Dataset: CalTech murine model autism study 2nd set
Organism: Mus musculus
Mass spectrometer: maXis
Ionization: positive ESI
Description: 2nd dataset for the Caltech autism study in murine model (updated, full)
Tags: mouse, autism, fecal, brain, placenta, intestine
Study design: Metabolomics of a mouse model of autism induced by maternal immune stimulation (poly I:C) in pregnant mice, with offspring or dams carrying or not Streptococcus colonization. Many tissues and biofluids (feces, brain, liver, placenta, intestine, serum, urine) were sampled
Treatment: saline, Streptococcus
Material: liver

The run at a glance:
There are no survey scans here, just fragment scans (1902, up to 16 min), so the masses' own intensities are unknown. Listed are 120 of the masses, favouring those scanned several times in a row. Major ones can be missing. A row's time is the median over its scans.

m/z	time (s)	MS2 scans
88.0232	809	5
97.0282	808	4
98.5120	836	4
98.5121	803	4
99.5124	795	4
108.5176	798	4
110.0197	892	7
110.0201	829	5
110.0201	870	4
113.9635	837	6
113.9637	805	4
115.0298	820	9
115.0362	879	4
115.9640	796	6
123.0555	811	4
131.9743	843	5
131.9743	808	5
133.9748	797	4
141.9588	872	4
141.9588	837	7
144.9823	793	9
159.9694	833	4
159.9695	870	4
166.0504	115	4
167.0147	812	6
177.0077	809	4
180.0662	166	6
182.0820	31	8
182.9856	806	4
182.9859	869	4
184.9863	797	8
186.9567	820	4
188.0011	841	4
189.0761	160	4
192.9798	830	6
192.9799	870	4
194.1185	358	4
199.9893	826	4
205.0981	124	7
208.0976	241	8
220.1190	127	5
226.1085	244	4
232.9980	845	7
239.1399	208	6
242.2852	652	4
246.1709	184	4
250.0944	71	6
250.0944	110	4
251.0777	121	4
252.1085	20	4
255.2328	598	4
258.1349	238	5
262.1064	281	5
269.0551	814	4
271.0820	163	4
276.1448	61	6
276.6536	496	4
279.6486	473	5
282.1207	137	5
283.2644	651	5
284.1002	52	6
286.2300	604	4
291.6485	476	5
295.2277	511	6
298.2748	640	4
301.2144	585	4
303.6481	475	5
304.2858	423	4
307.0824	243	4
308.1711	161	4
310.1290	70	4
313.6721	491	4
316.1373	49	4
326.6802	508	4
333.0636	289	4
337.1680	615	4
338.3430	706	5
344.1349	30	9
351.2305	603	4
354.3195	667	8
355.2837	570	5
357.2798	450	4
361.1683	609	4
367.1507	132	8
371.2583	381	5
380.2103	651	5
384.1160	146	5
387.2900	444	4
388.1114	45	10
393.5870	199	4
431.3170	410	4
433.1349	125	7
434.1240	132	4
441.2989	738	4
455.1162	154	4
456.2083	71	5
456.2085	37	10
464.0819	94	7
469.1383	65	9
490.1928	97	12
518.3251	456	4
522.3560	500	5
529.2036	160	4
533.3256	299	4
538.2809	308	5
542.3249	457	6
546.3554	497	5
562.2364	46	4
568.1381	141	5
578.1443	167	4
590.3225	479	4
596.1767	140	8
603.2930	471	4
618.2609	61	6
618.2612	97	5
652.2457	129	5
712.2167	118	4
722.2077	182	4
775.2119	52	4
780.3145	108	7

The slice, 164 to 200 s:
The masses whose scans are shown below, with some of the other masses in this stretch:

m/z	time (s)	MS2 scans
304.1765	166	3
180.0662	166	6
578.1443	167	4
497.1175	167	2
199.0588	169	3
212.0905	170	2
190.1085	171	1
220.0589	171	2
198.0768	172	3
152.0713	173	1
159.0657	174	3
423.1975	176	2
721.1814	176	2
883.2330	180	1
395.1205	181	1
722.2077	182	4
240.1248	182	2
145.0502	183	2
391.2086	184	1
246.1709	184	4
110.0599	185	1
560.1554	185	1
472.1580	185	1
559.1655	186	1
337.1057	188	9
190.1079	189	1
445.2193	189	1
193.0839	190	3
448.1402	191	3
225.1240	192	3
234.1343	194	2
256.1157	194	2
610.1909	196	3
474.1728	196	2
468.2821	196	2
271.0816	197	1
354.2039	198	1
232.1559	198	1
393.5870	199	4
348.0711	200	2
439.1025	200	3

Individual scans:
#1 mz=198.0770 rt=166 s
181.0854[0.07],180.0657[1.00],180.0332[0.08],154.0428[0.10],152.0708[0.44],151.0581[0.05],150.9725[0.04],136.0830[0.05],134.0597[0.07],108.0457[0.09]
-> Ion formula probably C9H12NO4+. This ion alone may not settle the call.
Annotated peaks:
  180.0657 = C9H10NO3+
  152.0708 = C8H10NO2+
  134.0597 = C8H8NO+

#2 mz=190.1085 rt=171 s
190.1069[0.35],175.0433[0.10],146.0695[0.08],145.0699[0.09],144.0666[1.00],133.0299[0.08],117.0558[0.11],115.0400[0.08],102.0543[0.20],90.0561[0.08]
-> Neutral losses: C2H6O to 144.0666. Low-mass fragments fit 144.0666 C6H10NO3+, 115.0400 C5H7O3+. No formula scored well. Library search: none.

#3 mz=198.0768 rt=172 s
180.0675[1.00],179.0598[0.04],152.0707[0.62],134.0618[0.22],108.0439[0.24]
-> Ion formula C9H12NO4+; adduct and structure open. A better scan would help confirm this.

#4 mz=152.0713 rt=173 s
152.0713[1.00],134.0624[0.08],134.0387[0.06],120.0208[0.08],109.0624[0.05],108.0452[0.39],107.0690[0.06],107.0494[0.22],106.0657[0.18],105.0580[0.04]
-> Ion formula C8H10NO2+; adduct and structure open.
Annotated peaks:
  152.0713 = C8H10NO2+ precursor
  120.0208 = C7H4O2+•
  108.0452 = C6H6NO+
  107.0494 = C7H7O+
  106.0657 = C7H8N+
  105.0580 = C7H7N+•

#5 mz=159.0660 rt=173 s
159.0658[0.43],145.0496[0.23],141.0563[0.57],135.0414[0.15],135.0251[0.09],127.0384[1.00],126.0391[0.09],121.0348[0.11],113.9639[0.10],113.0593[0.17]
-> Likely formula C7H10O4 ([M+H]+, ion C7H11O4+).
Annotated peaks:
  159.0658 = C7H11O4+ precursor
  145.0496 = C6H9O4+
  127.0384 = C6H7O3+
  113.0593 = C6H9O2+
Structure candidates for C7H10O4 [M+H]+, most likely first:
  COC1=CC(=O)OC1(C)OC (in silico) 0.10
  methyl 4-methyl-2-oxooxolane-3-carboxylate, COC(=O)C1C(=O)OCC1C 0.04
  methyl 5-methyl-2-oxooxolane-3-carboxylate, COC(=O)C1CC(C)OC1=O 0.04
  not listed 0.82

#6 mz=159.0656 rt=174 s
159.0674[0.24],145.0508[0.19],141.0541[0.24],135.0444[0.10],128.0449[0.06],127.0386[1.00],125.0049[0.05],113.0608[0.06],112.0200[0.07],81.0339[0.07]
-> Likely formula C7H10O4 ([M+H]+, ion C7H11O4+).
Annotated peaks:
  159.0674 = C7H11O4+ precursor
  145.0508 = C6H9O4+
  141.0541 = C7H9O3+
  127.0386 = C6H7O3+
  113.0608 = C6H9O2+
  81.0339 = C5H5O+
Structure candidates for C7H10O4 [M+H]+, most likely first:
  COC1=CC(=O)OC1(C)OC (in silico) 0.10
  methyl 4-methyl-2-oxooxolane-3-carboxylate, COC(=O)C1C(=O)OCC1C 0.04
  methyl 5-methyl-2-oxooxolane-3-carboxylate, COC(=O)C1CC(C)OC1=O 0.04
  not listed 0.82

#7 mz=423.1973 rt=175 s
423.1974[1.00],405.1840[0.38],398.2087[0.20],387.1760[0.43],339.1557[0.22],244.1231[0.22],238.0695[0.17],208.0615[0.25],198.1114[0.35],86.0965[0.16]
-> Neutral losses: 2 H2O to 387.1760. Low-mass fragments fit 86.0965 C5H12N+. Commonly read as 86.0965 (leucine or isoleucine immonium), though other structures fit. No formula scored well. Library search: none.

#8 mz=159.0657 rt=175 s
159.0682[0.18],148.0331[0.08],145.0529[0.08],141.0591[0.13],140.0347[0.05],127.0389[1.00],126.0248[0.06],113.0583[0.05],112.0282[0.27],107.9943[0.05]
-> Ion formula C7H11O4+; adduct and structure open. Possibly formed in the source.
Annotated peaks:
  127.0389 = C6H7O3+

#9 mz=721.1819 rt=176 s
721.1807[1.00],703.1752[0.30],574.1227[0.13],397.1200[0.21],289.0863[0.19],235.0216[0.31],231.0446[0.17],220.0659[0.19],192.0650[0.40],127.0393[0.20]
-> Low-mass fragments fit 127.0393 C6H7O3+. Candidate ion formulas, none certain: C29H36F2N2O15P+ 0.34; C30H36ClF2N2O14+ 0.34. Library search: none.

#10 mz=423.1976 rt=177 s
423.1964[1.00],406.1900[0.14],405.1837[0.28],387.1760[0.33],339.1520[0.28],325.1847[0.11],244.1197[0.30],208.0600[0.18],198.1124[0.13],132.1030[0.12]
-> Neutral losses: 2 H2O to 387.1760. Low-mass fragments fit 132.1030 C6H14NO2+. No formula scored well. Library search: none.

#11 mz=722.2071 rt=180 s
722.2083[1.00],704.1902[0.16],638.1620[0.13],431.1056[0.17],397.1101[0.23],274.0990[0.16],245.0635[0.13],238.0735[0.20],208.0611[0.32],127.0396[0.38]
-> Low-mass fragments fit 127.0396 C6H7O3+. No formula scored well. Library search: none.

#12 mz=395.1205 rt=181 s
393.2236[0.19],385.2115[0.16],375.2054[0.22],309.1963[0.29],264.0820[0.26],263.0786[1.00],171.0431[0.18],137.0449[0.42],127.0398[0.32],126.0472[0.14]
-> Neutral losses: C5H8O4 to 263.0786. Low-mass fragments fit 127.0398 C6H7O3+. Candidate ion formulas, none certain: C16H19N4O8+ 0.10. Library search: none.

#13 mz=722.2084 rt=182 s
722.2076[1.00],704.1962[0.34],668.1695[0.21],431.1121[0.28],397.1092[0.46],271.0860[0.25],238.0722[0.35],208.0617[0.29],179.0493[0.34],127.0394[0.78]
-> Neutral losses: H2O to 704.1962. Low-mass fragments fit 127.0394 C6H7O3+. No formula scored well. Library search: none.

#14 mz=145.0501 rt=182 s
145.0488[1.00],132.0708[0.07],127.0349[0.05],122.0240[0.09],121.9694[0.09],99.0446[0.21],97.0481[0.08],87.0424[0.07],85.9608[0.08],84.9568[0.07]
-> Ion formula C6H9O4+; adduct and structure open.

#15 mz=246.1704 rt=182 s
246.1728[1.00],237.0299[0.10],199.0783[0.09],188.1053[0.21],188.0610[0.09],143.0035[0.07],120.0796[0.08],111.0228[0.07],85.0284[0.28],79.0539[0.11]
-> Low-mass fragments fit 85.0284 C4H5O2+. Candidate ion formulas, none certain: C12H24NO4+ 0.09. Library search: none.

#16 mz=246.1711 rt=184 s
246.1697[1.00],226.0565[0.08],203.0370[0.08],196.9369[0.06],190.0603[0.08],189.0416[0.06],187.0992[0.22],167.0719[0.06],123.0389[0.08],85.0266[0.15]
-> Ion formula probably C12H24NO4+. A better scan would help confirm this.

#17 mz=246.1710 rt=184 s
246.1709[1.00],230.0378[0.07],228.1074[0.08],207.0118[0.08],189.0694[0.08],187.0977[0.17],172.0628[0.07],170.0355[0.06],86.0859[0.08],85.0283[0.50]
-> Ion formula probably C12H24NO4+.

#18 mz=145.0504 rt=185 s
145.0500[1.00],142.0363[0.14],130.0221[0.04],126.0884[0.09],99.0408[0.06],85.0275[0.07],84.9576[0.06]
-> Ion formula C6H9O4+; adduct and structure open. A better scan would help confirm this.

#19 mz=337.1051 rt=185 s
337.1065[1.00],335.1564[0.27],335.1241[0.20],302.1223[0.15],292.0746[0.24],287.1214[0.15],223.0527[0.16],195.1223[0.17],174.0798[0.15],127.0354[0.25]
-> Ion formula probably C18H18NaO5+. This ion alone may not settle the call. Some main peaks are unassigned, so the spectrum may be mixed.

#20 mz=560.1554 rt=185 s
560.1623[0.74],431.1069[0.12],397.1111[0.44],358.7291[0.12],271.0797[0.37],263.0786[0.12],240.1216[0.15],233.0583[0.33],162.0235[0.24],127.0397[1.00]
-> Low-mass fragments fit 127.0397 C6H7O3+. No formula scored well. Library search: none.

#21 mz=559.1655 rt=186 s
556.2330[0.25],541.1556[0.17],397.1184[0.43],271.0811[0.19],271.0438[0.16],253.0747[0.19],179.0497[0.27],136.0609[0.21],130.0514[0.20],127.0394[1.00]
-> Neutral losses: H2O to 541.1556. Low-mass fragments fit 127.0394 C6H7O3+. Candidate ion formulas, none certain: C29H27N4O6S+ 0.10. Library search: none.

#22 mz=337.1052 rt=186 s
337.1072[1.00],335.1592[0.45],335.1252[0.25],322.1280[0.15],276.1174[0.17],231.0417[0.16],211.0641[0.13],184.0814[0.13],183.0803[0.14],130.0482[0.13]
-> Ion formula probably C18H18NaO5+. This ion alone may not settle the call. Some main peaks are unassigned, so the spectrum may be mixed.

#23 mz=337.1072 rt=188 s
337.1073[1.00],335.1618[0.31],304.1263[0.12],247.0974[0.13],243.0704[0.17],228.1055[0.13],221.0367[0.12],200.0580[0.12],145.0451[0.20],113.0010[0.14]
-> Ion formula probably C18H18NaO5+. This ion alone may not settle the call.

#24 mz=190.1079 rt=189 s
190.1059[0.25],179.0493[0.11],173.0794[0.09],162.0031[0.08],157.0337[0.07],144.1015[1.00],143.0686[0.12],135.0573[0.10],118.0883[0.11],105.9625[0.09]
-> Ion formula C8H16NO4+; adduct and structure open. Class: Carboxylic acids and derivatives. A better scan would help confirm this.
Annotated peaks:
  190.1059 = C8H16NO4+ precursor
  144.1015 = C7H14NO2+

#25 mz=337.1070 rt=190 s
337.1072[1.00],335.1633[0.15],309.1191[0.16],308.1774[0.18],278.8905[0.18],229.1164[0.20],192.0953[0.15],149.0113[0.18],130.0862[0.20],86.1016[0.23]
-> Ion formula probably C18H18NaO5+. This ion alone may not settle the call. Some main peaks are unassigned, so the spectrum may be mixed.

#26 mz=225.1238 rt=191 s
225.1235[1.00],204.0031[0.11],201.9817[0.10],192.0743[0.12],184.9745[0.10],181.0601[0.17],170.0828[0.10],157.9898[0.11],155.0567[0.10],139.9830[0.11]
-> Ion formula probably C11H17N2O3+.

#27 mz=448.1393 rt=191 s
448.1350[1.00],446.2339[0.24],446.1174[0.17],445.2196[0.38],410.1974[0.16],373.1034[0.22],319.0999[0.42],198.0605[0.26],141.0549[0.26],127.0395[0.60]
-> Low-mass fragments fit 141.0549 C7H9O3+, 127.0395 C6H7O3+. No formula scored well. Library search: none.

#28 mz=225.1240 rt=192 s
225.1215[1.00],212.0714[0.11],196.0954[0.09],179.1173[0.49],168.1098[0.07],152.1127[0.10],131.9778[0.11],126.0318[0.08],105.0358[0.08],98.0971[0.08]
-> Neutral losses: CH2O2 to 179.1173. Candidate ion formulas, none certain: C11H17N2O3+ 0.53. If right, neutral C11H16N2O3, [M+H]+. Under C11H17N2O3+: fragment formulas: 179.1173 C10H15N2O+, 98.0971 C6H12N+. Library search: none.

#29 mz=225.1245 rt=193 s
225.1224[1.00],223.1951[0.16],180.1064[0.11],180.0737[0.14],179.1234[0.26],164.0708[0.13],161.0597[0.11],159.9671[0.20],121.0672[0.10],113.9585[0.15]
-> Ion formula probably C11H17N2O3+. A better scan would help confirm this.

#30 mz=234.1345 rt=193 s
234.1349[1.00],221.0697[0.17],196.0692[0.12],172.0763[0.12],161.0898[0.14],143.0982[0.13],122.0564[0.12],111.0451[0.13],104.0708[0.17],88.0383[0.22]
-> Ion formula probably C10H20NO5+.

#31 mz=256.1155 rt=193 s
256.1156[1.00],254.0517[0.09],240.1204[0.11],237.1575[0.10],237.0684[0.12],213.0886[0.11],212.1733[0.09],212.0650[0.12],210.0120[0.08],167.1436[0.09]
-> Ion formula probably C10H19NNaO5+. This ion alone may not settle the call.

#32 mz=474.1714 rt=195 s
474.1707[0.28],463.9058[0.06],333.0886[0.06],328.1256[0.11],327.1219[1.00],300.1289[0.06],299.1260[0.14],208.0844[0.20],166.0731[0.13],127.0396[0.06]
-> Level 3: C20H23N7O7 | [M+H]+ | Folinic acid or isomer | N=c1nc(O)c2c([nH]1)NCC(CNc1ccc(C(=O)NC(CCC(=O)O)C(=O)O)cc1)N2C=O.
Annotated peaks:
  474.1707 = C20H24N7O7+ precursor
  166.0731 = C6H8N5O+

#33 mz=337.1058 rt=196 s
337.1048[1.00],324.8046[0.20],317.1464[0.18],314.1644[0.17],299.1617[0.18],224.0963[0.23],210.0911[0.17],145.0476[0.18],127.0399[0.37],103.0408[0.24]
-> Ion formula C18H18NaO5+; adduct and structure open. This ion alone may not settle the call. Some main peaks are unassigned, so the spectrum may be mixed.

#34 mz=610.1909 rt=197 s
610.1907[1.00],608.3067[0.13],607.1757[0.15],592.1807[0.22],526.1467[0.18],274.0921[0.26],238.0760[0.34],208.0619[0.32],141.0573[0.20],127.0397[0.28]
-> C24H29FN7O11+ fits the precursor's mass; [M+H]+ of C24H28FN7O11. Structure not assigned.
Annotated peaks:
  610.1907 = C24H29FN7O11+ precursor
  592.1807 = C24H27FN7O10+
  238.0760 = C11H11FN2O3+•
  141.0573 = C5H6FN4+

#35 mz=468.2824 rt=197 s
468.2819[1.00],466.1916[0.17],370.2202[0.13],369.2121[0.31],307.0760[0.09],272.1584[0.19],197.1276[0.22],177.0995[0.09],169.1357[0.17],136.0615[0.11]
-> No formula scored well. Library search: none.

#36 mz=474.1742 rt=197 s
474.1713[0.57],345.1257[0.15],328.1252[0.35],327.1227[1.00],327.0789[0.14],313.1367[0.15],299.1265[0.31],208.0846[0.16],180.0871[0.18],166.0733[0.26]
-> [M+H]+ of C20H23N7O7; probably Folinic acid, Nc1nc(=O)c2c([nH]1)NCC(CNc1ccc(C(=O)NC(CCC(=O)O)C(=O)O)cc1)N2C=O or a near isomer. Class: Pteridines and derivatives.
Annotated peaks:
  474.1713 = C20H24N7O7+ precursor
  299.1265 = C14H15N6O2+
  208.0846 = C10H12N2O3+•
  180.0871 = C6H14NO5+
  166.0733 = C6H8N5O+
Structure candidates for C20H23N7O7 [M+H]+, most likely first:
  Folinic acid, Nc1nc(=O)c2c([nH]1)NCC(CNc1ccc(C(=O)NC(CCC(=O)O)C(=O)O)cc1)N2C=O 0.36
  10-Formyltetrahydrofolate, Nc1nc2c(c(=O)[nH]1)NC(CN(C=O)c1ccc(C(=O)NC(CCC(=O)O)C(=O)O)cc1)CN2 0.26
  N=c1nc(O)c2c([nH]1)N=CC(CNc1ccc(C(=O)NC(CCC(=O)O)C(=O)O)cc1)N2CO 0.04
  CN1C(=O)c2nc(N)nc(=O)n2CC1CNc1ccc(C(=O)NC(CCC(=O)O)C(=O)O)cc1 0.04
  Nc1nc(O)c2c(n1)NC(CNc1ccc(C(=O)NC(CCC(=O)O)C(=O)O)cc1)CN2C=O 0.03
  not listed 0.27

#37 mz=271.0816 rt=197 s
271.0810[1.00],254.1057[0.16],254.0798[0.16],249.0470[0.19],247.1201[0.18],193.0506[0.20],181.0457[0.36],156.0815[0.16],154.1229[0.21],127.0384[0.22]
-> Ion formula probably C12H15O7+. A better scan would help confirm this. Some main peaks are unassigned, so the spectrum may be mixed.

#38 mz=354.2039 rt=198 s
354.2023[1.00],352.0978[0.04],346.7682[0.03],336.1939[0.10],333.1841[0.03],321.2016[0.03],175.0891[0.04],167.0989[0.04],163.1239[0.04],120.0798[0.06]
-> Neutral losses: H2O to 336.1939. No formula scored well. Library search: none.

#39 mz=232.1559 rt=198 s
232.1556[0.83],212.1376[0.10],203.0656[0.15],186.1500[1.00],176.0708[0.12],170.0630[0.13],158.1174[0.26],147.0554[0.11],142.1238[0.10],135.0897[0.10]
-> Ion formula C11H22NO4+; adduct and structure open. A better scan would help confirm this.
Annotated peaks:
  232.1556 = C11H22NO4+ precursor
  186.1500 = C10H20NO2+
  158.1174 = C8H16NO2+
  142.1238 = C8H16NO+

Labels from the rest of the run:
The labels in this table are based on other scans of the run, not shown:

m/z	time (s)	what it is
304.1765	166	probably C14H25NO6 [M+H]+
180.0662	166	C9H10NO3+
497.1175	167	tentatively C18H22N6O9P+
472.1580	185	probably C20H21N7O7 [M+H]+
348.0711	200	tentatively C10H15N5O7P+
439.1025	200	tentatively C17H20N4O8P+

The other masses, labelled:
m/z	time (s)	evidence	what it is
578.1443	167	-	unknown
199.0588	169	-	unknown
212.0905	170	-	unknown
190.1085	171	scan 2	unknown
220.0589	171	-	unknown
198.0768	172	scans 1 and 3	tentatively C9H12NO4+
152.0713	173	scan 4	C8H10NO2+
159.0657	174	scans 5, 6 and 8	probably C7H10O4 [M+H]+
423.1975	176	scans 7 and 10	unknown
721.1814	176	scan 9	unknown
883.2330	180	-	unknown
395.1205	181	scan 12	unknown
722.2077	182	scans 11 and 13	unknown
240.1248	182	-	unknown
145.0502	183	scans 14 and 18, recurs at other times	probably C6H9O4+ (perhaps background, or a peak's tail)
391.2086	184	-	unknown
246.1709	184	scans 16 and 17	tentatively C12H24NO4+
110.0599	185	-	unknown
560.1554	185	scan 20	unknown
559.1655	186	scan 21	unknown
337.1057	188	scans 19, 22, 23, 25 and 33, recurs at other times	tentatively C18H18NaO5+ (the spectrum may be mixed) (perhaps background, or a peak's tail)
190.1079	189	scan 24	probably C8H16NO4+
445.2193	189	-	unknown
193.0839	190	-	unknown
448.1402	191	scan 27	unknown
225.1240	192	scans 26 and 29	tentatively C11H17N2O3+
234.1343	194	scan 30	tentatively C10H20NO5+
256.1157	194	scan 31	tentatively C10H19NNaO5+
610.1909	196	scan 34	probably C24H28FN7O11 [M+H]+
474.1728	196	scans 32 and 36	likely Folinic acid or an isomer, C20H23N7O7 [M+H]+
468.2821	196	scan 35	unknown
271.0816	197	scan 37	tentatively C12H15O7+ (the spectrum may be mixed)
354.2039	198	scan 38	unknown
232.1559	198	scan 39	probably C11H22NO4+
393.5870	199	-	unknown